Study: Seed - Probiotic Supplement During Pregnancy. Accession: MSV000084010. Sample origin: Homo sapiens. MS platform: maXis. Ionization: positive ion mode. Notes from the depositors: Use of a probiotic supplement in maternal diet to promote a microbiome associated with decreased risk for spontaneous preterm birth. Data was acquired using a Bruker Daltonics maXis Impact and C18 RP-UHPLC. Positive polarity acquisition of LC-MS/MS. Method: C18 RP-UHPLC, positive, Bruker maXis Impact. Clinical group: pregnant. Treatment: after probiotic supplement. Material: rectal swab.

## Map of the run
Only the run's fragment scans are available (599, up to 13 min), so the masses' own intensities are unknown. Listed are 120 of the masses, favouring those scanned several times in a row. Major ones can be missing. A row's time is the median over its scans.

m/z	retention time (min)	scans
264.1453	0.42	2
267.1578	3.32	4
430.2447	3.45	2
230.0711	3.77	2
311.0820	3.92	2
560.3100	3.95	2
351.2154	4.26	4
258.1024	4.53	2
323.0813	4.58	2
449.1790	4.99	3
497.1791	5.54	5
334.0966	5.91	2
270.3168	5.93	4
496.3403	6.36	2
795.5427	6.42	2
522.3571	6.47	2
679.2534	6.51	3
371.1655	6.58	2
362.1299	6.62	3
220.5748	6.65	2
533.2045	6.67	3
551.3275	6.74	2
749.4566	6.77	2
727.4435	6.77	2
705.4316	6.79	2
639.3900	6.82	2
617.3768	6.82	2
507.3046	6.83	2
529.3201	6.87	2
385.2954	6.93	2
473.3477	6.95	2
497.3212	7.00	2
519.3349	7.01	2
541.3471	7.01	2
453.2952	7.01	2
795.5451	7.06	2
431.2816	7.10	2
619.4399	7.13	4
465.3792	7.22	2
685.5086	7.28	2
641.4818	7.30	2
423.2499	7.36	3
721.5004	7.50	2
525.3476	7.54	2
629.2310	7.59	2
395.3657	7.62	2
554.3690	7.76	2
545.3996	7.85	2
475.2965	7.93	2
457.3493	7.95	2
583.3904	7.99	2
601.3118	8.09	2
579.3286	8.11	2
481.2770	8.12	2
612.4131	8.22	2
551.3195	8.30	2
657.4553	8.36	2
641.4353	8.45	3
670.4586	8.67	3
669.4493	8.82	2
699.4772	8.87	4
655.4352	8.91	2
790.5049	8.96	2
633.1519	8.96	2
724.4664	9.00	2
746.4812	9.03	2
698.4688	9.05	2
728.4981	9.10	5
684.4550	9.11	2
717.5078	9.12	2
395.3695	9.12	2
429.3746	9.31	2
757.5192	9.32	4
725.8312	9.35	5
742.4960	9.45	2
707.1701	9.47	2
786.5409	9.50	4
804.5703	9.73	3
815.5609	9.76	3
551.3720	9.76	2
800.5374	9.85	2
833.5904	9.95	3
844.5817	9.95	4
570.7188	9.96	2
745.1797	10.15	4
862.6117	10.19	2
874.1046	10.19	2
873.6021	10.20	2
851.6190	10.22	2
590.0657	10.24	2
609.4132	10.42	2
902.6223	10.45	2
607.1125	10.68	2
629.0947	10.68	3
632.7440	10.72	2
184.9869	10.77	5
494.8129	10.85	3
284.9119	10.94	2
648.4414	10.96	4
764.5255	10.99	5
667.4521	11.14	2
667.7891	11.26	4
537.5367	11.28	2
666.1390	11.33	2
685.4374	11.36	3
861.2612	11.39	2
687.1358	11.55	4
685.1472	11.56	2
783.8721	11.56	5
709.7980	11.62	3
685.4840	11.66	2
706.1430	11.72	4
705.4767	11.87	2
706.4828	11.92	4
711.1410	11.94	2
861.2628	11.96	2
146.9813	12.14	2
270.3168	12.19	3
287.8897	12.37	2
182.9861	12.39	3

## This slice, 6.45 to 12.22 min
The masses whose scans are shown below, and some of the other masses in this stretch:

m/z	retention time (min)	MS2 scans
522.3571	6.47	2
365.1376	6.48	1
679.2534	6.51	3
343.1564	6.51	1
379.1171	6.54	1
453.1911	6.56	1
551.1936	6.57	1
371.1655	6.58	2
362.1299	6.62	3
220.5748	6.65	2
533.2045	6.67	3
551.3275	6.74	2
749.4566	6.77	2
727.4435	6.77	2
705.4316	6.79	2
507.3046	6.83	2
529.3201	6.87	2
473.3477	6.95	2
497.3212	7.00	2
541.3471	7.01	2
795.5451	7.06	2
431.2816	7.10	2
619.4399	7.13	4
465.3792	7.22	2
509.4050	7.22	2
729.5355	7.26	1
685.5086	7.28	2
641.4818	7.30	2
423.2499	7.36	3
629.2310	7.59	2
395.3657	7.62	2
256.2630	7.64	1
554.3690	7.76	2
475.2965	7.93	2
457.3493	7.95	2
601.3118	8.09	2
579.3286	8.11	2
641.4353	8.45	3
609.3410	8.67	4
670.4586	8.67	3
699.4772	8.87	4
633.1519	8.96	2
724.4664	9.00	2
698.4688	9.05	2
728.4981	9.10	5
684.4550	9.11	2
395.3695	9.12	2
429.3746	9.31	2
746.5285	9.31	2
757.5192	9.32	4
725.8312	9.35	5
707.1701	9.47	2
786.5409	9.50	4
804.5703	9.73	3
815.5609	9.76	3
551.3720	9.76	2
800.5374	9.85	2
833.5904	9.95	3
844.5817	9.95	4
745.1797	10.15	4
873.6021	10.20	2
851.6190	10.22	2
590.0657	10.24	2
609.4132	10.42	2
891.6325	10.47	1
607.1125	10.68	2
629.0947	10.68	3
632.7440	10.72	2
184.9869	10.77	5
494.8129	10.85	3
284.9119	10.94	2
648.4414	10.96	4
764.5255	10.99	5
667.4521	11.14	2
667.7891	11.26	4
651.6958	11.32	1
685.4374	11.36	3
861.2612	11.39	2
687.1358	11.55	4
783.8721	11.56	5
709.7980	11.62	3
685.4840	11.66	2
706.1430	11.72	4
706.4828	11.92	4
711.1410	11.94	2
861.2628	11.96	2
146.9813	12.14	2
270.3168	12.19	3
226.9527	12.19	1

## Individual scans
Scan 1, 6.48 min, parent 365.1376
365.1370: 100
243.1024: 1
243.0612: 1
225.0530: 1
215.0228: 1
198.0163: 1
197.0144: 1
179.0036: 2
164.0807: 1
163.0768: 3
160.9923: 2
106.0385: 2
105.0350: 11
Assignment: [M+Na]+ of C20H22O5; best candidate, uncertain: Di(propylene glycol) dibenzoate, CC(COCC(C)OC(=O)c1ccccc1)OC(=O)c1ccccc1. Likely class: Benzene and substituted derivatives.
Chance of each structure for C20H22O5 [M+Na]+: Di(propylene glycol) dibenzoate, CC(COCC(C)OC(=O)c1ccccc1)OC(=O)c1ccccc1, p=0.55 | 2-(2-benzoyloxypropoxy)propyl benzoate, CC(COC(=O)c1ccccc1)OCC(C)OC(=O)c1ccccc1, p=0.16 | 2-(1-benzoyloxypropan-2-yloxy)propyl benzoate, CC(COC(=O)c1ccccc1)OC(C)COC(=O)c1ccccc1, p=0.07 | not listed, p=0.22
Peaks: 105.0350 = C7H5O+ | 163.0768 = C10H11O2+ | 243.0612 = C12H12NaO4+ | 365.1370 = C20H22NaO5+ precursor

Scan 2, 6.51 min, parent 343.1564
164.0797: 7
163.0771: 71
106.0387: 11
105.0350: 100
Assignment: Comes out with scan 1, and the two masses fit one molecule, C20H22O5, as [M+Na]+ there and [M+H]+ here. [M+H]+ of C20H22O5; best candidate, uncertain: Di(propylene glycol) dibenzoate, CC(COCC(C)OC(=O)c1ccccc1)OC(=O)c1ccccc1. Likely class: Benzene and substituted derivatives.
Chance of each structure for C20H22O5 [M+H]+: Di(propylene glycol) dibenzoate, CC(COCC(C)OC(=O)c1ccccc1)OC(=O)c1ccccc1, p=0.60 | 2-(2-benzoyloxypropoxy)propyl benzoate, CC(COC(=O)c1ccccc1)OCC(C)OC(=O)c1ccccc1, p=0.11 | 3-(3-benzoyloxypropoxy)propyl benzoate, O=C(OCCCOCCCOC(=O)c1ccccc1)c1ccccc1, p=0.10 | 2-(1-benzoyloxypropan-2-yloxy)propyl benzoate, CC(COC(=O)c1ccccc1)OC(C)COC(=O)c1ccccc1, p=0.09 | not listed, p=0.10
Peaks: 105.0350 = C7H5O+ | 163.0771 = C10H11O2+

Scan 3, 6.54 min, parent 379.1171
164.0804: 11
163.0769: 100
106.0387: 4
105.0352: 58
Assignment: Ion C20H20NaO6+, likely [M+Na]+ of C20H20O6; structure open. Likely class: Benzene and substituted derivatives.
Chance of each structure for C20H20O6 [M+Na]+: CC(COC(=O)C(C)OC(=O)c1ccccc1)OC(=O)c1ccccc1 (in silico), p=0.06 | CC(COC(=O)c1ccccc1)OC(=O)C(C)OC(=O)c1ccccc1 (in silico), p=0.04 | not listed, p=0.90
Peaks: 105.0352 = C7H5O+ | 163.0769 = C10H11O2+

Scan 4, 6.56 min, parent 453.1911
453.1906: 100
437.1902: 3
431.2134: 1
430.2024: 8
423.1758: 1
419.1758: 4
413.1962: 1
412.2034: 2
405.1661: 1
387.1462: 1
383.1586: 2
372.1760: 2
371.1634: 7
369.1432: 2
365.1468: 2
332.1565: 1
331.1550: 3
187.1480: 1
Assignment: Best ion formula, uncertain: C24H30NaO7+.
Peaks: 405.1661 = C23H26NaO5+ loss of CH4O2 | 423.1758 = C23H28NaO6+ loss of CH2O | 453.1906 = C24H30NaO7+ precursor

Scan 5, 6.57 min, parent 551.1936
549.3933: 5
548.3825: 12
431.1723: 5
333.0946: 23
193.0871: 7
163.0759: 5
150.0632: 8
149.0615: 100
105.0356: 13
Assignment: Ion C30H31O10+, likely [M+H]+ of C30H30O10; structure open.
Chance of each structure for C30H30O10 [M+H]+: O=C(OCCOCCOC(=O)c1ccccc1C(=O)OCCOCCOC(=O)c1ccccc1)c1ccccc1 (in silico), p=0.19 | not listed, p=0.81
Peaks: 105.0356 = C7H5O+ | 149.0615 = C9H9O2+ | 163.0759 = C10H11O2+ | 193.0871 = C11H13O3+ | 333.0946 = C17H17O7+ | 431.1723 = C23H27O8+

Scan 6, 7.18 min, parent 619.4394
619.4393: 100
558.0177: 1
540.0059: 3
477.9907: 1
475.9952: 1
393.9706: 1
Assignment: Best ion formula, uncertain: C31H64NaO10+. Another ion of the same compound would help confirm this.

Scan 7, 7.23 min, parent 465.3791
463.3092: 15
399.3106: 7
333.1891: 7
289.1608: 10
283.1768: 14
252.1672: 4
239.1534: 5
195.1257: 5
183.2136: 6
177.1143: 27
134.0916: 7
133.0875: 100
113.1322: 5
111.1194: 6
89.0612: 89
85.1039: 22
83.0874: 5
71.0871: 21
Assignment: Tentatively CCCCCCCCCCCCCOCCOCCOCCOCCOCCOCCO or a related isomer (C25H52O7, [M+H]+). Likely class: Organooxygen compounds.
Chance of each structure for C25H52O7 [M+H]+: CCCCCCCCCCCCCOCCOCCOCCOCCOCCOCCO, p=0.42 | CC(C)CCCCCCCCCCOCCOCCOCCOCCOCCOCCO, p=0.05 | not listed, p=0.53
Peaks: 71.0871 = C5H11+ | 83.0874 = C6H11+ | 113.1322 = C8H17+ | 283.1768 = C12H27O7+ | 399.3106 = C23H43O5+

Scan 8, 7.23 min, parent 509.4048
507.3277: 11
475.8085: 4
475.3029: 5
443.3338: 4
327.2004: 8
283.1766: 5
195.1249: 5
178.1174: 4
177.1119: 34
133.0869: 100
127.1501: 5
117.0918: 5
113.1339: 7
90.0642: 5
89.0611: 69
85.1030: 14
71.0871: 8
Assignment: Best ion formula, uncertain: C27H57O8+.
Chance of each structure for C27H56O8 [M+H]+: CCCCCCCCCCCCCOCCOCCOCCOCCOCCOCCOCCO, p=0.21 | CC(C)CCCCCCCCCCOCCOCCOCCOCCOCCOCCOCCO, p=0.04 | not listed, p=0.75
Peaks: 71.0871 = C5H11+ | 85.1030 = C6H13+ | 113.1339 = C8H17+ | 117.0918 = C6H13O2+ | 127.1501 = C9H19+ | 195.1249 = C8H19O5+ | 283.1766 = C12H27O7+ | 327.2004 = C14H31O8+ | 443.3338 = C25H47O6+

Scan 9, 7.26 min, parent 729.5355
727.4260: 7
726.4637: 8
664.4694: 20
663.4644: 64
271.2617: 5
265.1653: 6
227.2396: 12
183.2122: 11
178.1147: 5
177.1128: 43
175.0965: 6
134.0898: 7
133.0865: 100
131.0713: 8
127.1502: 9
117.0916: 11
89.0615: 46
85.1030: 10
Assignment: Ion C37H77O13+, likely [M+H]+ of C37H76O13; structure open.
Chance of each structure for C37H76O13 [M+H]+: CCCCCCCCCCCCCOCCOCCOCCOCCOCCOCCOCCOCCOCCOCCOCCOCCO, p=0.29 | CC(C)CCCCCCCCCCOCCOCCOCCOCCOCCOCCOCCOCCOCCOCCOCCOCCO, p=0.03 | not listed, p=0.68
Peaks: 85.1030 = C6H13+ | 89.0615 = C4H9O2+ | 117.0916 = C6H13O2+ | 127.1502 = C9H19+ | 131.0713 = C6H11O3+ | 133.0865 = C6H13O3+ | 175.0965 = C8H15O4+ | 177.1128 = C8H17O4+ | 183.2122 = C13H27+ | 227.2396 = C15H31O+ | 265.1653 = C12H25O6+ | 271.2617 = C17H35O2+ | 663.4644 = C35H67O11+

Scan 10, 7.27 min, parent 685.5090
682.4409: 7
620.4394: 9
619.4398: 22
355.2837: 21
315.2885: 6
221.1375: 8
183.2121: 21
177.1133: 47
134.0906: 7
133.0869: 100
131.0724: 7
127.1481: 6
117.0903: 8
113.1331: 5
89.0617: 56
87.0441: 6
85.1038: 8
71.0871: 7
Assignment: Ion C35H73O12+, likely [M+H]+ of C35H72O12; structure open. Likely class: Organooxygen compounds.
Chance of each structure for C35H72O12 [M+H]+: CCCCCCCCCCCCCOCCOCCOCCOCCOCCOCCOCCOCCOCCOCCOCCO, p=0.42 | CC(C)CCCCCCCCCCOCCOCCOCCOCCOCCOCCOCCOCCOCCOCCOCCO, p=0.05 | not listed, p=0.53
Peaks: 71.0871 = C5H11+ | 87.0441 = C4H7O2+ | 89.0617 = C4H9O2+ | 113.1331 = C8H17+ | 117.0903 = C6H13O2+ | 127.1481 = C9H19+ | 133.0869 = C6H13O3+ | 177.1133 = C8H17O4+ | 183.2121 = C13H27+ | 221.1375 = C10H21O5+ | 315.2885 = C19H39O3+ | 355.2837 = C21H39O4+ | 619.4398 = C33H63O10+

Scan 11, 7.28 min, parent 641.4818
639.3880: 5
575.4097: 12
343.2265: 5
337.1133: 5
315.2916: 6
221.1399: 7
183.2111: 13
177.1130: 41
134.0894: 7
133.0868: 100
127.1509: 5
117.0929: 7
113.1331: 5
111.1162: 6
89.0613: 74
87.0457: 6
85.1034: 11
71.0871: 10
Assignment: Tentatively C13-Alcohol-10-ethoxylate, CCCCCCCCCCCCCOCCOCCOCCOCCOCCOCCOCCOCCOCCOCCO or a related isomer (C33H68O11, [M+H]+).
Chance of each structure for C33H68O11 [M+H]+: C13-Alcohol-10-ethoxylate, CCCCCCCCCCCCCOCCOCCOCCOCCOCCOCCOCCOCCOCCOCCO, p=0.34 | CC(C)CCCCCCCCCCOCCOCCOCCOCCOCCOCCOCCOCCOCCOCCO, p=0.03 | not listed, p=0.63
Peaks: 71.0871 = C5H11+ | 87.0457 = C4H7O2+ | 89.0613 = C4H9O2+ | 111.1162 = C8H15+ | 113.1331 = C8H17+ | 117.0929 = C6H13O2+ | 133.0868 = C6H13O3+ | 177.1130 = C8H17O4+ | 183.2111 = C13H27+ | 221.1399 = C10H21O5+ | 315.2916 = C19H39O3+ | 343.2265 = C22H31O3+ | 575.4097 = C31H59O9+

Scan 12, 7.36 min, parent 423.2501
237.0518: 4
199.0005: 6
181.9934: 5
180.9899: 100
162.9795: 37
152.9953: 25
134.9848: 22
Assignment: [M+H]+ of C20H39O7P; best candidate, uncertain: dibutyl 2-dibutoxyphosphorylbutanedioate, CCCCOC(=O)CC(C(=O)OCCCC)P(=O)(OCCCC)OCCCC. Likely class: Organic phosphonic acids and derivatives.
Chance of each structure for C20H39O7P [M+H]+: dibutyl 2-dibutoxyphosphorylbutanedioate, CCCCOC(=O)CC(C(=O)OCCCC)P(=O)(OCCCC)OCCCC, p=0.64 | not listed, p=0.36
Peaks: 134.9848 = C3H4O4P+ | 152.9953 = C3H6O5P+ | 162.9795 = C4H4O5P+ | 180.9899 = C4H6O6P+ | 199.0005 = C4H8O7P+ | 237.0518 = C8H14O6P+

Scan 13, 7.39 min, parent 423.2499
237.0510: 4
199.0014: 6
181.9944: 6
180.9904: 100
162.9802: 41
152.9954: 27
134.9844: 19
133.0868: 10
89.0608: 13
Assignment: [M+H]+ of C20H39O7P; best candidate, uncertain: dibutyl 2-dibutoxyphosphorylbutanedioate, CCCCOC(=O)CC(C(=O)OCCCC)P(=O)(OCCCC)OCCCC. Likely class: Organic phosphonic acids and derivatives.
Chance of each structure for C20H39O7P [M+H]+: dibutyl 2-dibutoxyphosphorylbutanedioate, CCCCOC(=O)CC(C(=O)OCCCC)P(=O)(OCCCC)OCCCC, p=0.63 | not listed, p=0.37
Peaks: 89.0608 = C4H9O2+ | 133.0868 = C6H13O3+ | 134.9844 = C3H4O4P+ | 152.9954 = C3H6O5P+ | 162.9802 = C4H4O5P+ | 180.9904 = C4H6O6P+ | 237.0510 = C8H14O6P+

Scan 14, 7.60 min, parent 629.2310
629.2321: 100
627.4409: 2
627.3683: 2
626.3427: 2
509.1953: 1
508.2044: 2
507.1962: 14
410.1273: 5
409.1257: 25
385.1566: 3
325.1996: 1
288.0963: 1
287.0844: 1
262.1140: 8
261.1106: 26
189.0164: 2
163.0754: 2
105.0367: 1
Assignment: Best ion formula, uncertain: C34H38NaO10+.
Peaks: 163.0754 = C10H11O2+ | 385.1566 = C27H22NaO+ | 629.2321 = C34H38NaO10+ precursor

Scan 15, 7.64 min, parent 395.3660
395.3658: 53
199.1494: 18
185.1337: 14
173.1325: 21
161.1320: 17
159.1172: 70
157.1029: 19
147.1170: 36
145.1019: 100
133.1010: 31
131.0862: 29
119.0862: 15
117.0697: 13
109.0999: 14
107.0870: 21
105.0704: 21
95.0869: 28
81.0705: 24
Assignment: Best ion formula, uncertain: C29H47+. Likely class: Steroids and steroid derivatives.
Chance of each structure: Ikshusterol, CCC(CCC(C)C1CCC2C3C(O)C=C4CC(O)CCC4(C)C3CCC12C)C(C)C as [M+H-2H2O]+, p=0.19 | Stigmast-4-ene-3,6-diol, CCC(CCC(C)C1CCC2C3CC(O)C4=CC(O)CCC4(C)C3CCC12C)C(C)C as [M+H-2H2O]+, p=0.04 | CCC(CCC(C)C1CCC2C3C=CC4=CC=CCC4(C)C3CCC12C)C(C)C as [M+H]+, p=0.04 | not listed, p=0.73
Peaks: 81.0705 = C6H9+ | 95.0869 = C7H11+ | 105.0704 = C8H9+ | 107.0870 = C8H11+ | 109.0999 = C8H13+ | 117.0697 = C9H9+ | 119.0862 = C9H11+ | 131.0862 = C10H11+ | 133.1010 = C10H13+ | 145.1019 = C11H13+ | 147.1170 = C11H15+ | 157.1029 = C12H13+ | 159.1172 = C12H15+ | 161.1320 = C12H17+ | 173.1325 = C13H17+ | 185.1337 = C14H17+ | 199.1494 = C15H19+ | 395.3658 = C29H47+ precursor

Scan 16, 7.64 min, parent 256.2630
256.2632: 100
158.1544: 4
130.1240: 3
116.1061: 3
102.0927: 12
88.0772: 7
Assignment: Ion C16H34NO+, likely [M+H]+ of C16H33NO; structure open. Likely class: Fatty Acyls.
Chance of each structure for C16H33NO [M+H]+: Palmitamide, CCCCCCCCCCCCCCCC(N)=O, p=0.10 | N-ethyltetradecanamide, CCCCCCCCCCCCCC(=O)NCC, p=0.05 | N-methylpentadecanamide, CCCCCCCCCCCCCCC(=O)NC, p=0.05 | not listed, p=0.80
Peaks: 88.0772 = C4H10NO+ | 102.0927 = C5H12NO+ | 116.1061 = C6H14NO+ | 130.1240 = C7H16NO+ | 158.1544 = C9H20NO+ loss of C7H14 | 256.2632 = C16H34NO+ precursor

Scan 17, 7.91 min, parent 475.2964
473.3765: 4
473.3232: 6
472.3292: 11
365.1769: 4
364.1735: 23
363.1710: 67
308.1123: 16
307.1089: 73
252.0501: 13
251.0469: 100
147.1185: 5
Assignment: [M+H]+ of C28H43O4P; best candidate, uncertain: bis(2,4-ditert-butylphenyl) hydrogen phosphate, CC(C)(C)c1ccc(OP(=O)(O)Oc2ccc(C(C)(C)C)cc2C(C)(C)C)c(C(C)(C)C)c1. Likely class: Organic phosphoric acids and derivatives.
Chance of each structure for C28H43O4P [M+H]+: bis(2,4-ditert-butylphenyl) hydrogen phosphate, CC(C)(C)c1ccc(OP(=O)(O)Oc2ccc(C(C)(C)C)cc2C(C)(C)C)c(C(C)(C)C)c1, p=0.56 | not listed, p=0.44
Peaks: 147.1185 = C11H15+ | 307.1089 = C16H20O4P+ | 363.1710 = C20H28O4P+

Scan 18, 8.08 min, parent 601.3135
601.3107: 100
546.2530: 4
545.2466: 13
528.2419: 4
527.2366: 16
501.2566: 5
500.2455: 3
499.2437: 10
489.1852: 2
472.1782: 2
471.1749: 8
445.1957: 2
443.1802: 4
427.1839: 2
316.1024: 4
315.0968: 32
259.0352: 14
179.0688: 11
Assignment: Ion C28H51NaO10P+, likely [M+Na]+ of C28H51O10P; structure open.
Peaks: 427.1839 = C19H33NaO7P+ | 443.1802 = C19H33NaO8P+ | 471.1749 = C20H33NaO9P+ | 489.1852 = C20H35NaO10P+ | 527.2366 = C24H41NaO9P+ loss of C4H10O | 545.2466 = C24H43NaO10P+ loss of C4H8 | 601.3107 = C28H51NaO10P+ precursor

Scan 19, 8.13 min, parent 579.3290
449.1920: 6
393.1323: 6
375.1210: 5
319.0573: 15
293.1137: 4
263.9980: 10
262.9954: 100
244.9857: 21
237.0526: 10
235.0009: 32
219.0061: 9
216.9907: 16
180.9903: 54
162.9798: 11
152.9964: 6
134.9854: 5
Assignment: Appears at about the same time as scan 18, and together they fit one molecule, C28H51O10P, as [M+Na]+ there and [M+H]+ here. That would make the ion C28H52O10P+.
Peaks: 134.9854 = C3H4O4P+ | 152.9964 = C3H6O5P+ | 162.9798 = C4H4O5P+ | 180.9903 = C4H6O6P+ | 216.9907 = C7H6O6P+ | 244.9857 = C8H6O7P+ | 293.1137 = C12H22O6P+ | 393.1323 = C16H26O9P+ | 449.1920 = C20H34O9P+

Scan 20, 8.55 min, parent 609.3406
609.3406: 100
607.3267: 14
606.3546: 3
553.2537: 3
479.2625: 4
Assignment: Likely siloxane background ion. A better scan would help confirm this.

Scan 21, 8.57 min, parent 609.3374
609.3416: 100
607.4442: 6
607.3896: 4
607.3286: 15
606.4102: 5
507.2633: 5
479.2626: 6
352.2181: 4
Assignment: Likely siloxane background ion. A better scan would help confirm this.

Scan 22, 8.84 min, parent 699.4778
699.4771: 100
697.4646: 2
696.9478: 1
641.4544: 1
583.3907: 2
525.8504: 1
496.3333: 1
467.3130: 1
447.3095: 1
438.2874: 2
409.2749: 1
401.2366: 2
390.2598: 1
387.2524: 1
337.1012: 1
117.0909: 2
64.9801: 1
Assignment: Best ion formula, uncertain: C40H68NaO8+. A better scan would help confirm this.
Peaks: 117.0909 = C6H13O2+ | 401.2366 = C24H33O5+ | 409.2749 = C25H38NaO3+ | 467.3130 = C28H44NaO4+ | 699.4771 = C40H68NaO8+ precursor

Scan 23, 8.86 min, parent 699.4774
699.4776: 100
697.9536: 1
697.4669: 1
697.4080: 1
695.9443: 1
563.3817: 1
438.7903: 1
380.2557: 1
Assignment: Best ion formula, uncertain: C40H68NaO8+. A better scan would help confirm this.

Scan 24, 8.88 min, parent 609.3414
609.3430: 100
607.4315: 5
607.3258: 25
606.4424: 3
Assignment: Best ion formula, uncertain: C34H50NaO8+.

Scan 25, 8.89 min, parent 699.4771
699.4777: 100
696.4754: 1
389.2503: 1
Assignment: Best ion formula, uncertain: C40H68NaO8+. A better scan would help confirm this.

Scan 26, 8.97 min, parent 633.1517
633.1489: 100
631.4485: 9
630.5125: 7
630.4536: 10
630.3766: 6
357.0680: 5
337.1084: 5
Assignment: Likely siloxane background ion. A better scan would help confirm this.

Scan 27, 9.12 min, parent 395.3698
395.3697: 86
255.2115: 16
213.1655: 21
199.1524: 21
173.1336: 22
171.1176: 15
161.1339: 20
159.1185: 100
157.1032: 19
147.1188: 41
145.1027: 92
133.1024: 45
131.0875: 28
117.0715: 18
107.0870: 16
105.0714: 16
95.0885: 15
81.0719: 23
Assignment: Best ion formula, uncertain: C29H47+.
Chance of each structure: Ikshusterol, CCC(CCC(C)C1CCC2C3C(O)C=C4CC(O)CCC4(C)C3CCC12C)C(C)C as [M+H-2H2O]+, p=0.19 | Stigmast-4-ene-3,6-diol, CCC(CCC(C)C1CCC2C3CC(O)C4=CC(O)CCC4(C)C3CCC12C)C(C)C as [M+H-2H2O]+, p=0.04 | CCC(CCC(C)C1CCC2C3C=CC4=CC=CCC4(C)C3CCC12C)C(C)C as [M+H]+, p=0.04 | not listed, p=0.73
Peaks: 81.0719 = C6H9+ | 105.0714 = C8H9+ | 107.0870 = C8H11+ | 117.0715 = C9H9+ | 131.0875 = C10H11+ | 133.1024 = C10H13+ | 145.1027 = C11H13+ | 147.1188 = C11H15+ | 157.1032 = C12H13+ | 159.1185 = C12H15+ | 161.1339 = C12H17+ | 171.1176 = C13H15+ | 173.1336 = C13H17+ | 213.1655 = C16H21+ | 255.2115 = C19H27+ | 395.3697 = C29H47+ precursor

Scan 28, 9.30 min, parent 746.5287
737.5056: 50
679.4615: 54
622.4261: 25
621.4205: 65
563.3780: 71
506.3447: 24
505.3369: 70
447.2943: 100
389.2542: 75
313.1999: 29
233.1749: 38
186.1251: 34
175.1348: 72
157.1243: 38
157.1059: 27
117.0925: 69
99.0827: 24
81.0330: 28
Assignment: Low-mass fragments fit 157.1243 C9H17O2+. No confident formula. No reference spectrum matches.

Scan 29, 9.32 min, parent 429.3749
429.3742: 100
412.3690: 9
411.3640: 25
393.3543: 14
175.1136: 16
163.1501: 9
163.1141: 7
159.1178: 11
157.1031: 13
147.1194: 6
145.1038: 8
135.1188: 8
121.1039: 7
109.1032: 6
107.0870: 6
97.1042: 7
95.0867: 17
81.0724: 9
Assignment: Tentatively CCC(CCC(C)C1CCC2C3C(=O)C=C4CC(O)CCC4(C)C3CCC12C)C(C)C or a related isomer (C29H48O2, [M+H]+). Likely class: Steroids and steroid derivatives.
Chance of each structure for C29H48O2 [M+H]+: CCC(CCC(C)C1CCC2C3C(=O)C=C4CC(O)CCC4(C)C3CCC12C)C(C)C, p=0.24 | 6alpha-hydroxystigmast-4-en-3-one, CCC(CCC(C)C1CCC2C3CC(O)C4=CC(=O)CCC4(C)C3CCC12C)C(C)C, p=0.10 | CCC(CCC(C)C1CCC2C3C(C=O)=C4CC(O)CCC4(C)C3CCC12C)C(C)C, p=0.05 | not listed, p=0.61
Peaks: 95.0867 = C7H11+ | 107.0870 = C8H11+ | 109.1032 = C8H13+ | 135.1188 = C10H15+ | 157.1031 = C12H13+ | 159.1178 = C12H15+ | 163.1501 = C12H19+ | 175.1136 = C12H15O+ | 393.3543 = C29H45+ loss of 2 H2O | 411.3640 = C29H47O+ loss of H2O | 429.3742 = C29H49O2+ precursor

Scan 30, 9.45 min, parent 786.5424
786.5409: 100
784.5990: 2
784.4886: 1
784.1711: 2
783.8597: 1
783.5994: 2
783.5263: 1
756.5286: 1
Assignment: Best ion formula, uncertain: C44H78NNaO7P+. Another ion of the same compound would help confirm this.

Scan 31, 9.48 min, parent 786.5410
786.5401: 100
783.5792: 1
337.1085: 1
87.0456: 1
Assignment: Best ion formula, uncertain: C44H78NNaO7P+. Another ion of the same compound would help confirm this.

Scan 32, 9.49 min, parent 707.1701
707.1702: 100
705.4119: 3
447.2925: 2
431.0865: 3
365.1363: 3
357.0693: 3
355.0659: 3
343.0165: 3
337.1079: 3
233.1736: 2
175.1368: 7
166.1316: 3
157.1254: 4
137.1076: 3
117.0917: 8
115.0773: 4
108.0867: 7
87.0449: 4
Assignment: Likely siloxane background ion. A better scan would help confirm this.

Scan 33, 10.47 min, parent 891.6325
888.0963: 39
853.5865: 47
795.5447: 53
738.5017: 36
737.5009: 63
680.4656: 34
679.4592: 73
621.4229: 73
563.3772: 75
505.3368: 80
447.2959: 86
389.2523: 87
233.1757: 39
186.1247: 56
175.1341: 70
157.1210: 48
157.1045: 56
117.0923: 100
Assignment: No confident formula. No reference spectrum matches.

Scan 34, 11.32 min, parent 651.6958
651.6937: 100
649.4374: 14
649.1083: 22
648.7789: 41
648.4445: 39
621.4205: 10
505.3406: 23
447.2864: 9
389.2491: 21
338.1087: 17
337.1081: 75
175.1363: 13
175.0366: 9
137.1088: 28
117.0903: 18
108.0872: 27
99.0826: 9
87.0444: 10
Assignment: Low-mass fragments fit 137.1088 C8H13N2+, 87.0444 C4H7O2+. No confident formula. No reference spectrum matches.

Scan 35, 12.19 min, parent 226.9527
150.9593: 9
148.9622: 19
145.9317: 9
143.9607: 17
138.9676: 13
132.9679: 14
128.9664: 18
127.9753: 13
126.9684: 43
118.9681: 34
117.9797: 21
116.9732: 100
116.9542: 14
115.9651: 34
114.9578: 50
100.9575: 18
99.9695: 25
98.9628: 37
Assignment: Likely salt cluster ion.

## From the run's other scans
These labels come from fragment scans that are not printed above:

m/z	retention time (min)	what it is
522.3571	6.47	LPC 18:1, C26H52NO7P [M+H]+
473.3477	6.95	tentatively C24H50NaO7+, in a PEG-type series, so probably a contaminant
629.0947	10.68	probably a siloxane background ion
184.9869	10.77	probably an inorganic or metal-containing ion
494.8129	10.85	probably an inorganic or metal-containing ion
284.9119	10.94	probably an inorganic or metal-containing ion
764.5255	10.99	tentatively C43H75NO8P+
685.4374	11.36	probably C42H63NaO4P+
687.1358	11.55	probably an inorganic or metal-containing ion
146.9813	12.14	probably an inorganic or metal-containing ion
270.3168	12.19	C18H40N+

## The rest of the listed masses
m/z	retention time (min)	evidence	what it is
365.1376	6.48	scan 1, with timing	probably [M+Na]+ of the molecule that gives 343.1564 (tentatively Di(propylene glycol) dibenzoate), usually a lab contaminant
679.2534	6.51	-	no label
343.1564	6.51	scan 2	tentatively Di(propylene glycol) dibenzoate, C20H22O5 [M+H]+, usually a lab contaminant
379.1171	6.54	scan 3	probably C20H20O6 [M+Na]+
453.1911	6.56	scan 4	tentatively C24H30NaO7+
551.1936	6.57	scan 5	probably C30H30O10 [M+H]+
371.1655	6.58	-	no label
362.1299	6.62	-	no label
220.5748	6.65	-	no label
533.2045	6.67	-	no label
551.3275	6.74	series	probably a PEG-type polymer or detergent, in a series with steps of C2H4O
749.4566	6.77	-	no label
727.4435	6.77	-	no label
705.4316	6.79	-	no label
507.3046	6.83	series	probably a PEG-type polymer or detergent, in a series with steps of C2H4O
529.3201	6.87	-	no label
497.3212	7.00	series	probably a PEG-type polymer or detergent, in a series with steps of C2H4O
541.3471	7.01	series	probably a PEG-type polymer or detergent, in a series with steps of C2H4O
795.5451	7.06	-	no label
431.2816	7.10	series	probably a PEG-type polymer or detergent, in a series with steps of C2H4O
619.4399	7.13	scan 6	tentatively C31H64NaO10+
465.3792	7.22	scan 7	tentatively CCCCCCCCCCCCCOCCOCCOCCOCCOCCOCCO or an isomer, C25H52O7 [M+H]+, usually a lab contaminant
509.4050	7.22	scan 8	tentatively C27H57O8+, in a PEG-type series, so probably a contaminant
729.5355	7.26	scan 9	probably C37H76O13 [M+H]+, in a PEG-type series, so probably a contaminant
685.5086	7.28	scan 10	probably C35H72O12 [M+H]+, in a PEG-type series, so probably a contaminant
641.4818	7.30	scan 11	tentatively C13-Alcohol-10-ethoxylate or an isomer, C33H68O11 [M+H]+, usually a lab contaminant
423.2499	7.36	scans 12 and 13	tentatively dibutyl 2-dibutoxyphosphorylbutanedioate, C20H39O7P [M+H]+, usually a lab contaminant
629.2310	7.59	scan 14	tentatively C34H38NaO10+
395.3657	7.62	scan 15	tentatively C29H47+
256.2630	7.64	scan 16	probably C16H33NO [M+H]+
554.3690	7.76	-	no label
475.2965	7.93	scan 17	tentatively bis(2,4-ditert-butylphenyl) hydrogen phosphate, C28H43O4P [M+H]+, usually a lab contaminant
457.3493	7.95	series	probably a PEG-type polymer or detergent, in a series with steps of C2H4O
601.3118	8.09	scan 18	probably C28H51O10P [M+Na]+
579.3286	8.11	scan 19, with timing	probably [M+H]+ of the molecule that gives 601.3118 (C28H51O10P)
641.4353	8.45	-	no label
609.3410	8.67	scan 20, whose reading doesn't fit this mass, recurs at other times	no label (perhaps background, or a peak's tail)
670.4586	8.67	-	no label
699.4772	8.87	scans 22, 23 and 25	tentatively C40H68NaO8+
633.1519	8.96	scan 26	probably a siloxane background ion
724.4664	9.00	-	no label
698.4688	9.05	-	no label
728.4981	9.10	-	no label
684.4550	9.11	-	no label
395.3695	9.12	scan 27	tentatively C29H47+
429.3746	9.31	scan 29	tentatively CCC(CCC(C)C1CCC2C3C(=O)C=C4CC(O)CCC4(C)C3CCC12C)C(C)C or an isomer, C29H48O2 [M+H]+
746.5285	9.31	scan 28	no label
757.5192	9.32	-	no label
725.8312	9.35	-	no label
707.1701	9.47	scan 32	probably a siloxane background ion
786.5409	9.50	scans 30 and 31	tentatively C44H78NNaO7P+
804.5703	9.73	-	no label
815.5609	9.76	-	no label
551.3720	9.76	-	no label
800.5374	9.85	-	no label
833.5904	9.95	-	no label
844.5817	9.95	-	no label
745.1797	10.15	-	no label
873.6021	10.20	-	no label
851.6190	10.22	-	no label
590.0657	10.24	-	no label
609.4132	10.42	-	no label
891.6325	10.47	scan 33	no label
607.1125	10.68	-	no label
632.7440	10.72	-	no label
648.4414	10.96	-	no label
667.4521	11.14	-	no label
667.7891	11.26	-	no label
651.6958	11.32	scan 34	no label
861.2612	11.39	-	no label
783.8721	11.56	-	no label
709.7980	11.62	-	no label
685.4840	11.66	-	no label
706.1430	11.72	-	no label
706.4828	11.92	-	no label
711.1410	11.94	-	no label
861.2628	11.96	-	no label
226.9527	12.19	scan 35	probably a salt cluster ion

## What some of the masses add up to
- At 6.51 min, 2 masses probably come from one molecule, tentatively Di(propylene glycol) dibenzoate (C20H22O5), usually a lab contaminant: 343.1564 [M+H]+ and 365.1376 [M+Na]+.
- At 8.09 min, 2 masses probably come from one molecule, C28H51O10P: 601.3118 [M+Na]+ and 579.3286 [M+H]+.